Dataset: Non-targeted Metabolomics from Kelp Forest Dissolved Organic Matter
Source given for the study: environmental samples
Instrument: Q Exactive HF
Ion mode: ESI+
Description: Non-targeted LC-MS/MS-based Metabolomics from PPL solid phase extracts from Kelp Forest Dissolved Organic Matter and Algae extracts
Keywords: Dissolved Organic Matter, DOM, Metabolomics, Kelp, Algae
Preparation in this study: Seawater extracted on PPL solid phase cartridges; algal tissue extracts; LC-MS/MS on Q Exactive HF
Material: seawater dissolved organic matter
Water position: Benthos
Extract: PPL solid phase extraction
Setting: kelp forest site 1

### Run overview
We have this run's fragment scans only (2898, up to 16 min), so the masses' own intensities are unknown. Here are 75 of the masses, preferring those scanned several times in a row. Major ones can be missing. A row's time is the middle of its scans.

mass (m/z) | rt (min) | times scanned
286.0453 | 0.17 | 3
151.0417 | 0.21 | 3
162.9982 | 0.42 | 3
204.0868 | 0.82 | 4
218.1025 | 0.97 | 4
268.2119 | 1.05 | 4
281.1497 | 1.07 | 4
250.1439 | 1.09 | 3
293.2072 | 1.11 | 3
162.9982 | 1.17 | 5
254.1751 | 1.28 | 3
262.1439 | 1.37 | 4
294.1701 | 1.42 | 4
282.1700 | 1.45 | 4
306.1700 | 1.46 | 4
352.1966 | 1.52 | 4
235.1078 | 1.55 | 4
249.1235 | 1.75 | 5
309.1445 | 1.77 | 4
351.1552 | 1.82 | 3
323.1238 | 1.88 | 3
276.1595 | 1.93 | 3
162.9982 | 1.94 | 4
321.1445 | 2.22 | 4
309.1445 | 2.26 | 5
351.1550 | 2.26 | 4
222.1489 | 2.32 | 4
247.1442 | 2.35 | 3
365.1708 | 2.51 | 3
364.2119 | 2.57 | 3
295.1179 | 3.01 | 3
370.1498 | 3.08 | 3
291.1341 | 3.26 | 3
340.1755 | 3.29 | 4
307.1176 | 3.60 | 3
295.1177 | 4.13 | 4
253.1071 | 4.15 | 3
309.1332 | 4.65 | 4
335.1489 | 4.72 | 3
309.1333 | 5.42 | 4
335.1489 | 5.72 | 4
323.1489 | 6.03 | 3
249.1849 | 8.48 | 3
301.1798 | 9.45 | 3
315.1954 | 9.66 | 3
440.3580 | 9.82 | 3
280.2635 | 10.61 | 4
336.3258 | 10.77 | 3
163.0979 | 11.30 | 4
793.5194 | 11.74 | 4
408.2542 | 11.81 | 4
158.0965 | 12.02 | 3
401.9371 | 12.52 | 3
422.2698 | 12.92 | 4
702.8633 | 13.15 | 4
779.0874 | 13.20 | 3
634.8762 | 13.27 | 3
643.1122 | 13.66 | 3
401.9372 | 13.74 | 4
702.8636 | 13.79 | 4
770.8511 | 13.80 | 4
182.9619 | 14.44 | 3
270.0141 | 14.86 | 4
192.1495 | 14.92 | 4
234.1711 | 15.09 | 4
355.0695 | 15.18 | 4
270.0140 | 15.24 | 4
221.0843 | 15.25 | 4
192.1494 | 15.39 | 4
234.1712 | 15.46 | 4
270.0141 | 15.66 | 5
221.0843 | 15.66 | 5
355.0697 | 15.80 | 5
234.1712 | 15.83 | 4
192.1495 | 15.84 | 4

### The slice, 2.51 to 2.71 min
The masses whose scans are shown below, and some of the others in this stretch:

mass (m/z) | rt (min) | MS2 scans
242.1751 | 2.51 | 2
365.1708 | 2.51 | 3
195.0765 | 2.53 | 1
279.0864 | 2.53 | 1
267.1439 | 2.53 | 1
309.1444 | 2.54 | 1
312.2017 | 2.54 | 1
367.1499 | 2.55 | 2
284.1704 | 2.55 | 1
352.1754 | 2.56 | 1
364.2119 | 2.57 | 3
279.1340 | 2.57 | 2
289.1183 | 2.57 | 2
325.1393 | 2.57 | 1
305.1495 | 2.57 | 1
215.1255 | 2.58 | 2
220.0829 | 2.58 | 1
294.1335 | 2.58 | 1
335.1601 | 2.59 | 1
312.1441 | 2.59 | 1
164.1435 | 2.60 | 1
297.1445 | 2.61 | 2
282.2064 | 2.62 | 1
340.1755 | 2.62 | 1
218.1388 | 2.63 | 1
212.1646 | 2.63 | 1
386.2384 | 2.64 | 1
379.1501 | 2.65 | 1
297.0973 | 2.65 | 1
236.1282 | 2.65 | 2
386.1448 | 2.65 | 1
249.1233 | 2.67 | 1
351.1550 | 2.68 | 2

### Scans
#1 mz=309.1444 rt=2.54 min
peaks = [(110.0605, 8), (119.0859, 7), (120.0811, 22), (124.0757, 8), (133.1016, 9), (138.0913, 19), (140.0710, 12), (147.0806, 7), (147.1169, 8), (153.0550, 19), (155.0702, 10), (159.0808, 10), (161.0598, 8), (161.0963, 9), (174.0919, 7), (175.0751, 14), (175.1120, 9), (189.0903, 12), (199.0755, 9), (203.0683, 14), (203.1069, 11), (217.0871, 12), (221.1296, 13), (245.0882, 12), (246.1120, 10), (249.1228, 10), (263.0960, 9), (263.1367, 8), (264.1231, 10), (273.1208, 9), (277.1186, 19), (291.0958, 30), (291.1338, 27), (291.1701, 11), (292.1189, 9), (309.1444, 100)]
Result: Ion formula C15H21N2O5+; adduct and structure open. Estimated probability 0.99.
Annotated peaks:
  m/z 110.0605 C6H8NO+ (C9H13NO4 lost)
  m/z 119.0859 C9H11+ (C6H10N2O5 lost)
  m/z 120.0811 C8H10N+ (C7H11NO5 lost)
  m/z 124.0757 C7H10NO+ (C8H11NO4 lost)
  m/z 133.1016 C10H13+ (C5H8N2O5 lost)
  m/z 138.0913 C8H12NO+ (C7H9NO4 lost)
  m/z 140.0710 C7H10NO2+ (C8H11NO3 lost)
  m/z 147.0806 C10H11O+ (C5H10N2O4 lost)
  m/z 147.1169 C11H15+ (C4H6N2O5 lost)
  m/z 153.0550 C8H9O3+ (C7H12N2O2 lost)
  m/z 155.0702 C8H11O3+ (C7H10N2O2 lost)
  m/z 159.0808 C11H11O+ (C4H10N2O4 lost)
  m/z 161.0598 C10H9O2+ (C5H12N2O3 lost)
  m/z 161.0963 C11H13O+ (C4H8N2O4 lost)
  m/z 174.0919 C11H12NO+ (C4H9NO4 lost)
  m/z 175.0751 C11H11O2+ (C4H10N2O3 lost)
  m/z 175.1120 C12H15O+ (C3H6N2O4 lost)
  m/z 199.0755 C13H11O2+
  m/z 203.1069 C13H15O2+ (C2H6N2O3 lost)
  m/z 217.0871 C13H13O3+ (C2H8N2O2 lost)
  m/z 221.1296 C12H17N2O2+ (C3H4O3 lost)
  m/z 264.1231 C14H18NO4+ (CH3NO lost)
  m/z 277.1186 C14H17N2O4+ (CH4O lost)
  m/z 291.1338 C15H19N2O4+ (H2O lost)
  m/z 292.1189 C15H18NO5+ (NH3 lost)
  m/z 309.1444 precursor

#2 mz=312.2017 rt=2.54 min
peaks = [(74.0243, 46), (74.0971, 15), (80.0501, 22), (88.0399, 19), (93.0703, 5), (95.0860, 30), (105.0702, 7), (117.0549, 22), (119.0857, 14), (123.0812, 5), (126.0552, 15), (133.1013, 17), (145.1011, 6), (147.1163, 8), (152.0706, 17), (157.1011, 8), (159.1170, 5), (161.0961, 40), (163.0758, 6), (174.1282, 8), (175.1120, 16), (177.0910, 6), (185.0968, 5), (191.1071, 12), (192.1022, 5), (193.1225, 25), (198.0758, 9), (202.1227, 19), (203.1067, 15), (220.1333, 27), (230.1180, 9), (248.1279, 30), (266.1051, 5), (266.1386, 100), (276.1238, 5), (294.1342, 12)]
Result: Ion formula probably C13H30NO7+. This spectrum alone may not be enough to confirm it. Estimated probability 0.55.
Annotated peaks:
  m/z 93.0703 C7H9+
  m/z 95.0860 C7H11+
  m/z 105.0702 C8H9+
  m/z 117.0549 C5H9O3+
  m/z 119.0857 C9H11+
  m/z 123.0812 C8H11O+
  m/z 133.1013 C10H13+
  m/z 145.1011 C11H13+
  m/z 147.1163 C11H15+
  m/z 152.0706 C8H10NO2+
  m/z 157.1011 C12H13+
  m/z 159.1170 C12H15+
  m/z 161.0961 C11H13O+
  m/z 163.0758 C10H11O2+
  m/z 193.1225 C12H17O2+

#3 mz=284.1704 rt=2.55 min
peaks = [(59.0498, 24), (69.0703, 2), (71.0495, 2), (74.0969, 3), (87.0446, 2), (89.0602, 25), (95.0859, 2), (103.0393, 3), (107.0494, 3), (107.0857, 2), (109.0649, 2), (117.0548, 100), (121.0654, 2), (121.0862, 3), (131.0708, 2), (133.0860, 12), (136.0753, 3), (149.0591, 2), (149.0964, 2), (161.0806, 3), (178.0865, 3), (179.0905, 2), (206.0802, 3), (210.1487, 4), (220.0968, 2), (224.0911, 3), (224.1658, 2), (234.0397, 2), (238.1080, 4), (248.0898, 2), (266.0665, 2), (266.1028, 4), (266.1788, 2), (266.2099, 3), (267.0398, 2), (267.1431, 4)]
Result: C11H26NO7+; most likely C11H22O7 as [M+NH4]+. No structure assigned. Estimated probability 0.97.
Annotated peaks:
  m/z 59.0498 C3H7O+
  m/z 89.0602 C4H9O2+ (C7H17NO5 lost)
  m/z 117.0548 C5H9O3+
  m/z 133.0860 C6H13O3+ (C5H13NO4 lost)
Ranked candidates for C11H22O7 [M+NH4]+:
  COC(=O)COCCOCCOCCOCCO 19%
  something else 81%

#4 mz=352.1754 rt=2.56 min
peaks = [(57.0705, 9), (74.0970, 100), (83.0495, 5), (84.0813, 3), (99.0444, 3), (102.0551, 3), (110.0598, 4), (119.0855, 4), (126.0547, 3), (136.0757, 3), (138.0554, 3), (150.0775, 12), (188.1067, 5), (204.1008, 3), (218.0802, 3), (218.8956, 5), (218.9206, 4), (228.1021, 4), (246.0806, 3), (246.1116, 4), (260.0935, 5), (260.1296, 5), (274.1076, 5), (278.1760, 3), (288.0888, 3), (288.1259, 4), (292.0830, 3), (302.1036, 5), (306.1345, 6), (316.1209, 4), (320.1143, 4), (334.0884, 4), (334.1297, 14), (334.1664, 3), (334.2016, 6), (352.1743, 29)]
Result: Ion formula probably C18H26NO6+. This scan alone may not settle the call. Estimated probability 0.83.
Annotated peaks:
  m/z 57.0705 C4H9+
  m/z 74.0970 C4H12N+
  m/z 83.0495 C5H7O+
  m/z 150.0775 C5H12NO4+
  m/z 188.1067 C12H14NO+ (C6H12O5 lost)
  m/z 260.1296 C15H18NO3+ (C3H8O3 lost)
  m/z 274.1076 C15H16NO4+
  m/z 306.1345 C16H20NO5+ (C2H6O lost)
  m/z 352.1743 precursor
Ranked candidates for C18H25NO6 [M+H]+:
  Retrorsine, CC=C1CC(C)C(O)(CO)C(=O)OCC2=CCN3CCC(OC1=O)C23 8%
  Anacrotine, CC=C1CC(C)C(C)(O)C(=O)OCC2=CCN3CC(O)C(OC1=O)C23 6%
  Senecionine N-oxide, CC=C1CC(C)C(C)(O)C(=O)OCC2=CC[N+]3([O-])CCC(OC1=O)C23 3%
  CCCN1c2cc(OC)c(OC)cc2C(O)=C(CC(=O)OCC)C1O 3%
  something else 80%

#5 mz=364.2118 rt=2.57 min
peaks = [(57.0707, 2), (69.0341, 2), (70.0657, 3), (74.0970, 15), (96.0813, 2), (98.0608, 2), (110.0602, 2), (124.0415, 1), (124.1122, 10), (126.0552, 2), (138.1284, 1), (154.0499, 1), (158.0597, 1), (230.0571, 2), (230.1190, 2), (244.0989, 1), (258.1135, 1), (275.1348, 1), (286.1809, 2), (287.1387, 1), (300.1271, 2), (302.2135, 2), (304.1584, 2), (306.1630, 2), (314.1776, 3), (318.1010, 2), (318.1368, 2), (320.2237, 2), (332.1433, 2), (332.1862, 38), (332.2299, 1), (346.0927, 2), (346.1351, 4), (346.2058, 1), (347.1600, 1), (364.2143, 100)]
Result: Ion formula probably C20H30NO5+. Estimated probability 0.75.
Annotated peaks:
  m/z 69.0341 C4H5O+
  m/z 70.0657 C4H8N+
  m/z 74.0970 C4H12N+
  m/z 96.0813 C6H10N+
  m/z 98.0608 C5H8NO+
  m/z 110.0602 C6H8NO+
  m/z 124.1122 C8H14N+
  m/z 126.0552 C6H8NO2+
  m/z 230.1190 C14H16NO2+ (C6H14O3 lost)
  m/z 286.1809 C18H24NO2+ (C2H6O3 lost)
  m/z 320.2237 C19H30NO3+ (CO2 lost)
  m/z 332.1862 C19H26NO4+ (CH4O lost)
  m/z 364.2143 precursor

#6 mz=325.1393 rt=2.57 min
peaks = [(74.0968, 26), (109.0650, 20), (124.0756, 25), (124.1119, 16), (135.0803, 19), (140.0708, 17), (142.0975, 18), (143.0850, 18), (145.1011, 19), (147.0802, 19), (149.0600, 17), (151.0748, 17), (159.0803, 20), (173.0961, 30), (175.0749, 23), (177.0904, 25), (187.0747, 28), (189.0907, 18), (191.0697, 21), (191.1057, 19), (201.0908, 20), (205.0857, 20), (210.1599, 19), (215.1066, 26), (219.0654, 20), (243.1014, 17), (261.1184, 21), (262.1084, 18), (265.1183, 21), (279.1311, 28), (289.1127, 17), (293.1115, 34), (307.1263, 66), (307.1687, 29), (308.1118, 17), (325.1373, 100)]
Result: Mass differences fit C2H4O2 to 265.1183. Low-mass fragments fit 173.0961 C12H13O+, 145.1011 C11H13+, 142.0975 C6H12N3O+, 140.0708 C7H10NO2+, 124.1119 C8H14N+, 124.0756 C7H10NO+, 109.0650 C7H9O+, 74.0968 C4H12N+. Formula: undetermined. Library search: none.

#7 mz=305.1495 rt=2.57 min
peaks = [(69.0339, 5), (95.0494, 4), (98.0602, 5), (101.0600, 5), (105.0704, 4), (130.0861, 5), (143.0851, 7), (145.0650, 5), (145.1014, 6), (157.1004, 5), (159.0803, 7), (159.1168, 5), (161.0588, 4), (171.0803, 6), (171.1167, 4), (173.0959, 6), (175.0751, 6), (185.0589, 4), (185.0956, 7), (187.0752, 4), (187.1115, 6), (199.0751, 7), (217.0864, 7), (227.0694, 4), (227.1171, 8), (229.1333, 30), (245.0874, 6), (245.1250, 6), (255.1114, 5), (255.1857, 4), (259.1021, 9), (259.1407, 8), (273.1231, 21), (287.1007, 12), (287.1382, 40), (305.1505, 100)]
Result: C16H21N2O4+; most likely C16H20N2O4 as [M+H]+. No structure assigned. Estimated probability 0.80.
Annotated peaks:
  m/z 69.0339 C4H5O+
  m/z 95.0494 C6H7O+
  m/z 98.0602 C5H8NO+
  m/z 101.0600 C5H9O2+
  m/z 105.0704 C8H9+
  m/z 130.0861 C6H12NO2+ (C10H9NO2 lost)
  m/z 143.0851 C11H11+ (C5H10N2O4 lost)
  m/z 145.0650 C10H9O+ (C6H12N2O3 lost)
  m/z 145.1014 C11H13+ (C5H8N2O4 lost)
  m/z 159.0803 C11H11O+ (C5H10N2O3 lost)
  m/z 159.1168 C12H15+ (C4H6N2O4 lost)
  m/z 171.0803 C12H11O+ (C4H10N2O3 lost)
  m/z 171.1167 C13H15+ (C3H6N2O4 lost)
  m/z 173.0959 C12H13O+ (C4H8N2O3 lost)
  m/z 175.0751 C11H11O2+ (C5H10N2O2 lost)
  m/z 185.0956 C13H13O+ (C3H8N2O3 lost)
  m/z 187.0752 C12H11O2+ (C4H10N2O2 lost)
  m/z 187.1115 C13H15O+ (C3H6N2O3 lost)
  m/z 199.0751 C13H11O2+ (C3H10N2O2 lost)
  m/z 217.0864 C13H13O3+ (C3H8N2O lost)
  m/z 229.1333 C14H17N2O+ (C2H4O3 lost)
  m/z 273.1231 C15H17N2O3+ (CH4O lost)
  m/z 305.1505 precursor

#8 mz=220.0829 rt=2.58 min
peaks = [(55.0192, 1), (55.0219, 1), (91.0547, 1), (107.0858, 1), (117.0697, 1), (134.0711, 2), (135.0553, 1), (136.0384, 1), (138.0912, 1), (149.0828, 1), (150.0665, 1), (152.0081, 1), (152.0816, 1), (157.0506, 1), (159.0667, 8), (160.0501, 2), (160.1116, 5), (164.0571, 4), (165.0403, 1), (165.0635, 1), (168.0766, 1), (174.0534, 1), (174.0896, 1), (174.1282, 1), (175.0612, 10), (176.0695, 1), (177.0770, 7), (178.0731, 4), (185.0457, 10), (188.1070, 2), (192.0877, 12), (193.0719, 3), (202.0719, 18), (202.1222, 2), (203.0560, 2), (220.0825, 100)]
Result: Tentatively 2-amino-6-propanoyl-3H-pteridin-4-one, CCC(=O)c1cnc2nc(N)[nH]c(=O)c2n1 or a related isomer (C9H9N5O2, [M+H]+). Estimated probability 0.70. Class: Pteridines and derivatives.
Annotated peaks:
  m/z 134.0711 C7H8N3+ (C2H2N2O2 lost)
  m/z 150.0665 C7H8N3O+ (C2H2N2O lost)
  m/z 152.0816 C7H10N3O+ (C2N2O lost)
  m/z 157.0506 C8H5N4+ (CH5NO2 lost)
  m/z 159.0667 C8H7N4+ (CH3NO2 lost)
  m/z 160.0501 C8H6N3O+ (CH4N2O lost)
  m/z 164.0571 C6H6N5O+ (C3H4O lost)
  m/z 165.0403 C6H5N4O2+ (C3H5N lost)
  m/z 175.0612 C8H7N4O+ (CH3NO lost)
  m/z 177.0770 C8H9N4O+ (HNCO lost)
  m/z 178.0731 C7H8N5O+ (C2H2O lost)
  m/z 185.0457 C9H5N4O+ (H2O + NH3 lost)
  m/z 192.0877 C8H10N5O+ (CO lost)
  m/z 193.0719 C8H9N4O2+ (HCN lost)
  m/z 202.0719 C9H8N5O+ (H2O lost)
  m/z 203.0560 C9H7N4O2+ (NH3 lost)
  m/z 220.0825 precursor
Ranked candidates for C9H9N5O2 [M+H]+:
  2-amino-6-propanoyl-3H-pteridin-4-one, CCC(=O)c1cnc2nc(N)[nH]c(=O)c2n1 46%
  Nc1nc2n[nH]c(CC#CCO)c2c(=O)[nH]1 7%
  something else 47%

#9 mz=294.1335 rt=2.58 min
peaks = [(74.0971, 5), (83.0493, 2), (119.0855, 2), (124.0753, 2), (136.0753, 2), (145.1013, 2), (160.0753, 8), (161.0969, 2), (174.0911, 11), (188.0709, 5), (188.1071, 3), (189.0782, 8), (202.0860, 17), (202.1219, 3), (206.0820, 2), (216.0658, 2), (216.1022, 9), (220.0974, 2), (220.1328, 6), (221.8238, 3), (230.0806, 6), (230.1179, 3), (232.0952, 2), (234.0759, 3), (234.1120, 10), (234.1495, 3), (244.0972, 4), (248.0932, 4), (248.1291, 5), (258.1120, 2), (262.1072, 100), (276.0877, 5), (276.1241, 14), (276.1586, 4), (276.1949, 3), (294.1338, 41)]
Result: C15H20NO5+; most likely C15H19NO5 as [M+H]+. No structure assigned. Estimated probability 0.89.
Annotated peaks:
  m/z 74.0971 C4H12N+
  m/z 160.0753 C10H10NO+ (C5H10O4 lost)
  m/z 174.0911 C11H12NO+ (C4H8O4 lost)
  m/z 188.0709 C11H10NO2+ (C4H10O3 lost)
  m/z 202.0860 C12H12NO2+ (C3H8O3 lost)
  m/z 216.1022 C13H14NO2+ (C2H6O3 lost)
  m/z 220.1328 C13H18NO2+ (C2H2O3 lost)
  m/z 244.0972 C14H14NO3+
  m/z 248.1291 C14H18NO3+ (CH2O2 lost)
  m/z 262.1072 C14H16NO4+ (CH4O lost)
  m/z 276.1241 C15H18NO4+ (H2O lost)
  m/z 294.1338 precursor

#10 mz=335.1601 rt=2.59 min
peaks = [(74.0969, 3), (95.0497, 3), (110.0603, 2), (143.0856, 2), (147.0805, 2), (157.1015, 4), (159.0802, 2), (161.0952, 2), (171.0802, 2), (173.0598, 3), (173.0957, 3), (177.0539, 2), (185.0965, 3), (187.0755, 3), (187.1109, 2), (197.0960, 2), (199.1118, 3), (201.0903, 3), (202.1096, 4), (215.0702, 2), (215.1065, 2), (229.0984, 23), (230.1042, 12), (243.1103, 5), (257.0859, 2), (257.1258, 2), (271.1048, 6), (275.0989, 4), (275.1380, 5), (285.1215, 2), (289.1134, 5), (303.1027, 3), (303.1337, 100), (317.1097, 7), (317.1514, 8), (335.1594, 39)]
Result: Ion formula C17H23N2O5+; adduct and structure open.

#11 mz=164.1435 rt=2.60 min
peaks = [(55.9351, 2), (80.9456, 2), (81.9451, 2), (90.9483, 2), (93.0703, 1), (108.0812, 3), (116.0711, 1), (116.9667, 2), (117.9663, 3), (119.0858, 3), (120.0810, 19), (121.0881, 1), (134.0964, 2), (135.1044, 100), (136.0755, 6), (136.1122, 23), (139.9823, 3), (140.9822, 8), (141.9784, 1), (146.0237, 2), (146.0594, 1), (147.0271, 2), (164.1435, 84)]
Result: C11H18N+; most likely C11H17N as [M+H]+. No structure assigned. Estimated probability 0.95. Class: Benzene and substituted derivatives.
Annotated peaks:
  m/z 120.0810 C8H10N+ (C3H8 lost)
  m/z 135.1044 C9H13N+•
  m/z 136.1122 C9H14N+ (C2H4 lost)
  m/z 164.1435 precursor
Ranked candidates for C11H17N [M+H]+:
  N,N-diethyl-3-methylaniline, CCN(CC)c1cccc(C)c1 48%
  N,N-diethyl-4-methylaniline, CCN(CC)c1ccc(C)cc1 4%
  something else 48%

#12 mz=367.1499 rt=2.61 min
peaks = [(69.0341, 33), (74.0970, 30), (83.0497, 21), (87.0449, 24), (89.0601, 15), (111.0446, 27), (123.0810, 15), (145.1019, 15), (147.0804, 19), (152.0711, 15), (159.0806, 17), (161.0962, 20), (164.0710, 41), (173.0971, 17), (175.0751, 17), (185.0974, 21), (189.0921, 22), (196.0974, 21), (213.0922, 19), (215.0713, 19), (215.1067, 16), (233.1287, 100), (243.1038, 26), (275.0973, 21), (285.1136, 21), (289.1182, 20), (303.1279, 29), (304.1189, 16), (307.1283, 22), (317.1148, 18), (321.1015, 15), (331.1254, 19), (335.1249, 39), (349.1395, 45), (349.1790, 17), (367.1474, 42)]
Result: Ion formula probably C17H23N2O7+. Estimated probability 0.63.
Annotated peaks:
  m/z 69.0341 C4H5O+
  m/z 74.0970 C4H12N+
  m/z 83.0497 C5H7O+
  m/z 87.0449 C4H7O2+
  m/z 89.0601 C4H9O2+
  m/z 111.0446 C6H7O2+
  m/z 123.0810 C8H11O+
  m/z 145.1019 C11H13+
  m/z 147.0804 C10H11O+
  m/z 152.0711 C8H10NO2+
  m/z 159.0806 C11H11O+
  m/z 161.0962 C11H13O+
  m/z 164.0710 C9H10NO2+
  m/z 173.0971 C12H13O+ (C5H10N2O6 lost)
  m/z 175.0751 C11H11O2+ (C6H12N2O5 lost)
  m/z 185.0974 C13H13O+ (C4H10N2O6 lost)
  m/z 189.0921 C12H13O2+ (C5H10N2O5 lost)
  m/z 196.0974 C10H14NO3+ (C7H9NO4 lost)
  m/z 213.0922 C14H13O2+ (C3H10N2O5 lost)
  m/z 215.0713 C13H11O3+ (C4H12N2O4 lost)
  m/z 215.1067 C14H15O2+ (C3H8N2O5 lost)
  m/z 233.1287 C13H17N2O2+ (C4H6O5 lost)
  m/z 289.1182 C15H17N2O4+ (C2H6O3 lost)
  m/z 304.1189 C16H18NO5+ (CH5NO2 lost)
  m/z 317.1148 C16H17N2O5+
  m/z 335.1249 C16H19N2O6+ (CH4O lost)
  m/z 349.1395 C17H21N2O6+ (H2O lost)
  m/z 367.1474 precursor

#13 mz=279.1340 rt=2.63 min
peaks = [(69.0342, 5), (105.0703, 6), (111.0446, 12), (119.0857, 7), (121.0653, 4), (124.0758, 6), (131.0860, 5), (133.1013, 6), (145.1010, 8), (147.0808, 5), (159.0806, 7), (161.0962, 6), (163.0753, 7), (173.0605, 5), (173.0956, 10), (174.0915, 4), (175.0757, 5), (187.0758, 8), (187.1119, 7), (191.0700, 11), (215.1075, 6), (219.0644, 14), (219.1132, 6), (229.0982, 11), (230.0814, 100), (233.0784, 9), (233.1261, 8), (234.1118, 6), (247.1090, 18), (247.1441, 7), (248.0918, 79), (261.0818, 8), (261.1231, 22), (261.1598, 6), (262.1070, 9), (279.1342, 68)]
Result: Ion formula probably C14H19N2O4+. Estimated probability 0.79.
Annotated peaks:
  m/z 69.0342 C4H5O+
  m/z 105.0703 C8H9+ (C6H10N2O4 lost)
  m/z 111.0446 C6H7O2+ (C8H12N2O2 lost)
  m/z 119.0857 C9H11+ (C5H8N2O4 lost)
  m/z 121.0653 C8H9O+ (C6H10N2O3 lost)
  m/z 124.0758 C7H10NO+ (C7H9NO3 lost)
  m/z 131.0860 C10H11+ (C4H8N2O4 lost)
  m/z 133.1013 C10H13+ (C4H6N2O4 lost)
  m/z 145.1010 C11H13+ (C3H6N2O4 lost)
  m/z 147.0808 C10H11O+ (C4H8N2O3 lost)
  m/z 159.0806 C11H11O+ (C3H8N2O3 lost)
  m/z 161.0962 C11H13O+ (C3H6N2O3 lost)
  m/z 163.0753 C10H11O2+ (C4H8N2O2 lost)
  m/z 173.0605 C11H9O2+ (C3H10N2O2 lost)
  m/z 173.0956 C12H13O+ (C2H6N2O3 lost)
  m/z 174.0915 C11H12NO+ (C3H7NO3 lost)
  m/z 175.0757 C11H11O2+ (C3H8N2O2 lost)
  m/z 187.0758 C12H11O2+ (C2H8N2O2 lost)
  m/z 187.1119 C13H15O+ (CH4N2O3 lost)
  m/z 191.0700 C11H11O3+ (C3H8N2O lost)
  m/z 219.1132 C12H15N2O2+ (C2H4O2 lost)
  m/z 229.0982 C13H13N2O2+
  m/z 230.0814 C13H12NO3+
  m/z 247.1090 C13H15N2O3+ (CH4O lost)
  m/z 248.0918 C13H14NO4+ (CH5N lost)
  m/z 261.1231 C14H17N2O3+ (H2O lost)
  m/z 279.1342 precursor

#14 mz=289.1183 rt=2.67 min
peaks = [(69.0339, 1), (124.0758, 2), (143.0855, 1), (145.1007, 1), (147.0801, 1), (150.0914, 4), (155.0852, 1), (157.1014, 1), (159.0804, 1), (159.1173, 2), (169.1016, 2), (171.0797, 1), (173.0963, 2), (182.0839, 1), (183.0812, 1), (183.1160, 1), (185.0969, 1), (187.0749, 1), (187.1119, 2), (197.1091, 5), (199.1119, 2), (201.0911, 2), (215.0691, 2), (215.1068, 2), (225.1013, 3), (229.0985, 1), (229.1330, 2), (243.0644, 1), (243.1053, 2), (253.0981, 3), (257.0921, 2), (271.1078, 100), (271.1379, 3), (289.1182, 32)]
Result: Ion formula C15H17N2O4+; adduct and structure open. Estimated probability 0.99.
Annotated peaks:
  m/z 150.0914 C9H12NO+ (C6H5NO3 lost)
  m/z 271.1078 C15H15N2O3+ (H2O lost)
  m/z 289.1182 precursor

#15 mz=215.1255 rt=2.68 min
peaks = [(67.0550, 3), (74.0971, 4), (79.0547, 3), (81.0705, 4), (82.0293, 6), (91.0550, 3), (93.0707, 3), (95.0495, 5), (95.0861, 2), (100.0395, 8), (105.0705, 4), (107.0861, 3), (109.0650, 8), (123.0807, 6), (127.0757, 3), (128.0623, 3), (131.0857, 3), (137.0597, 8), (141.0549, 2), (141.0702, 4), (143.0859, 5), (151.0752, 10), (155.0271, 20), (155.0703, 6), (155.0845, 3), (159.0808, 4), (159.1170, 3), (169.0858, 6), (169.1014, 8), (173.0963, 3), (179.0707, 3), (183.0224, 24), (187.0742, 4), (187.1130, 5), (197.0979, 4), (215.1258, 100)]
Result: Ion formula probably C9H20NaO4+. Another ion of the same compound would help confirm this.

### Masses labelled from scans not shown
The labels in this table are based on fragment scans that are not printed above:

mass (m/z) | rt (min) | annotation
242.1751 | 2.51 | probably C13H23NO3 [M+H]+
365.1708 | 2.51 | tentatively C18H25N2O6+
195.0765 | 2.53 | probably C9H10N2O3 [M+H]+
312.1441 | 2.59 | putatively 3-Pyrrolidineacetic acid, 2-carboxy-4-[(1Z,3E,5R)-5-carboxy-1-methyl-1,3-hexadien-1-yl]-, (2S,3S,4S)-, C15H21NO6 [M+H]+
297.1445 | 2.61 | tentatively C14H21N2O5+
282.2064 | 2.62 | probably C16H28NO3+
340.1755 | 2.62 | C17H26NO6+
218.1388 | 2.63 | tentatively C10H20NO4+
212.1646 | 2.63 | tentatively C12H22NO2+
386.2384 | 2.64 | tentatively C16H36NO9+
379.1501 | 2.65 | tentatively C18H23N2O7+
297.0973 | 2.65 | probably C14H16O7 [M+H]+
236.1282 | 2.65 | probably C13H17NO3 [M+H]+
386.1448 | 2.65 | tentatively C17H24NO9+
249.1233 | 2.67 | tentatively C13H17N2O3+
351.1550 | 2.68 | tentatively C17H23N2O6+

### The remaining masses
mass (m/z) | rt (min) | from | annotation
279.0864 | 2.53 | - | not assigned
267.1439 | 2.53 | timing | probably [M+H]+ of the molecule that gives 284.1704 (C11H22O7), in a PEG-type series, so probably a contaminant
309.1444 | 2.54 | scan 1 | C15H21N2O5+
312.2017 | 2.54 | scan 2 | tentatively C13H30NO7+
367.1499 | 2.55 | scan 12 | tentatively C17H23N2O7+
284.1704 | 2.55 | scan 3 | probably C11H22O7 [M+NH4]+, in a PEG-type series, so probably a contaminant
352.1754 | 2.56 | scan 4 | tentatively C18H26NO6+
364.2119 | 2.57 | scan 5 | tentatively C20H30NO5+
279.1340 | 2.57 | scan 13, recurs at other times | tentatively C14H19N2O4+ (perhaps background, or a peak's tail)
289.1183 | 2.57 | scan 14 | C15H17N2O4+
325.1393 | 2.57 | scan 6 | not assigned
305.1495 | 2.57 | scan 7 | probably C16H20N2O4 [M+H]+
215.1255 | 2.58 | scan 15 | tentatively C9H20NaO4+
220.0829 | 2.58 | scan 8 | tentatively 2-amino-6-propanoyl-3H-pteridin-4-one or an isomer, C9H9N5O2 [M+H]+
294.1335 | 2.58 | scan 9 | probably C15H19NO5 [M+H]+
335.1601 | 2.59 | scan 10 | probably C17H23N2O5+
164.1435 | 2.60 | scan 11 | probably C11H17N [M+H]+

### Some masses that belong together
- At 2.55 min, 2 masses probably come from one molecule, C11H22O7, in a PEG-type series, so probably a contaminant: 284.1704 [M+NH4]+ and 267.1439 [M+H]+.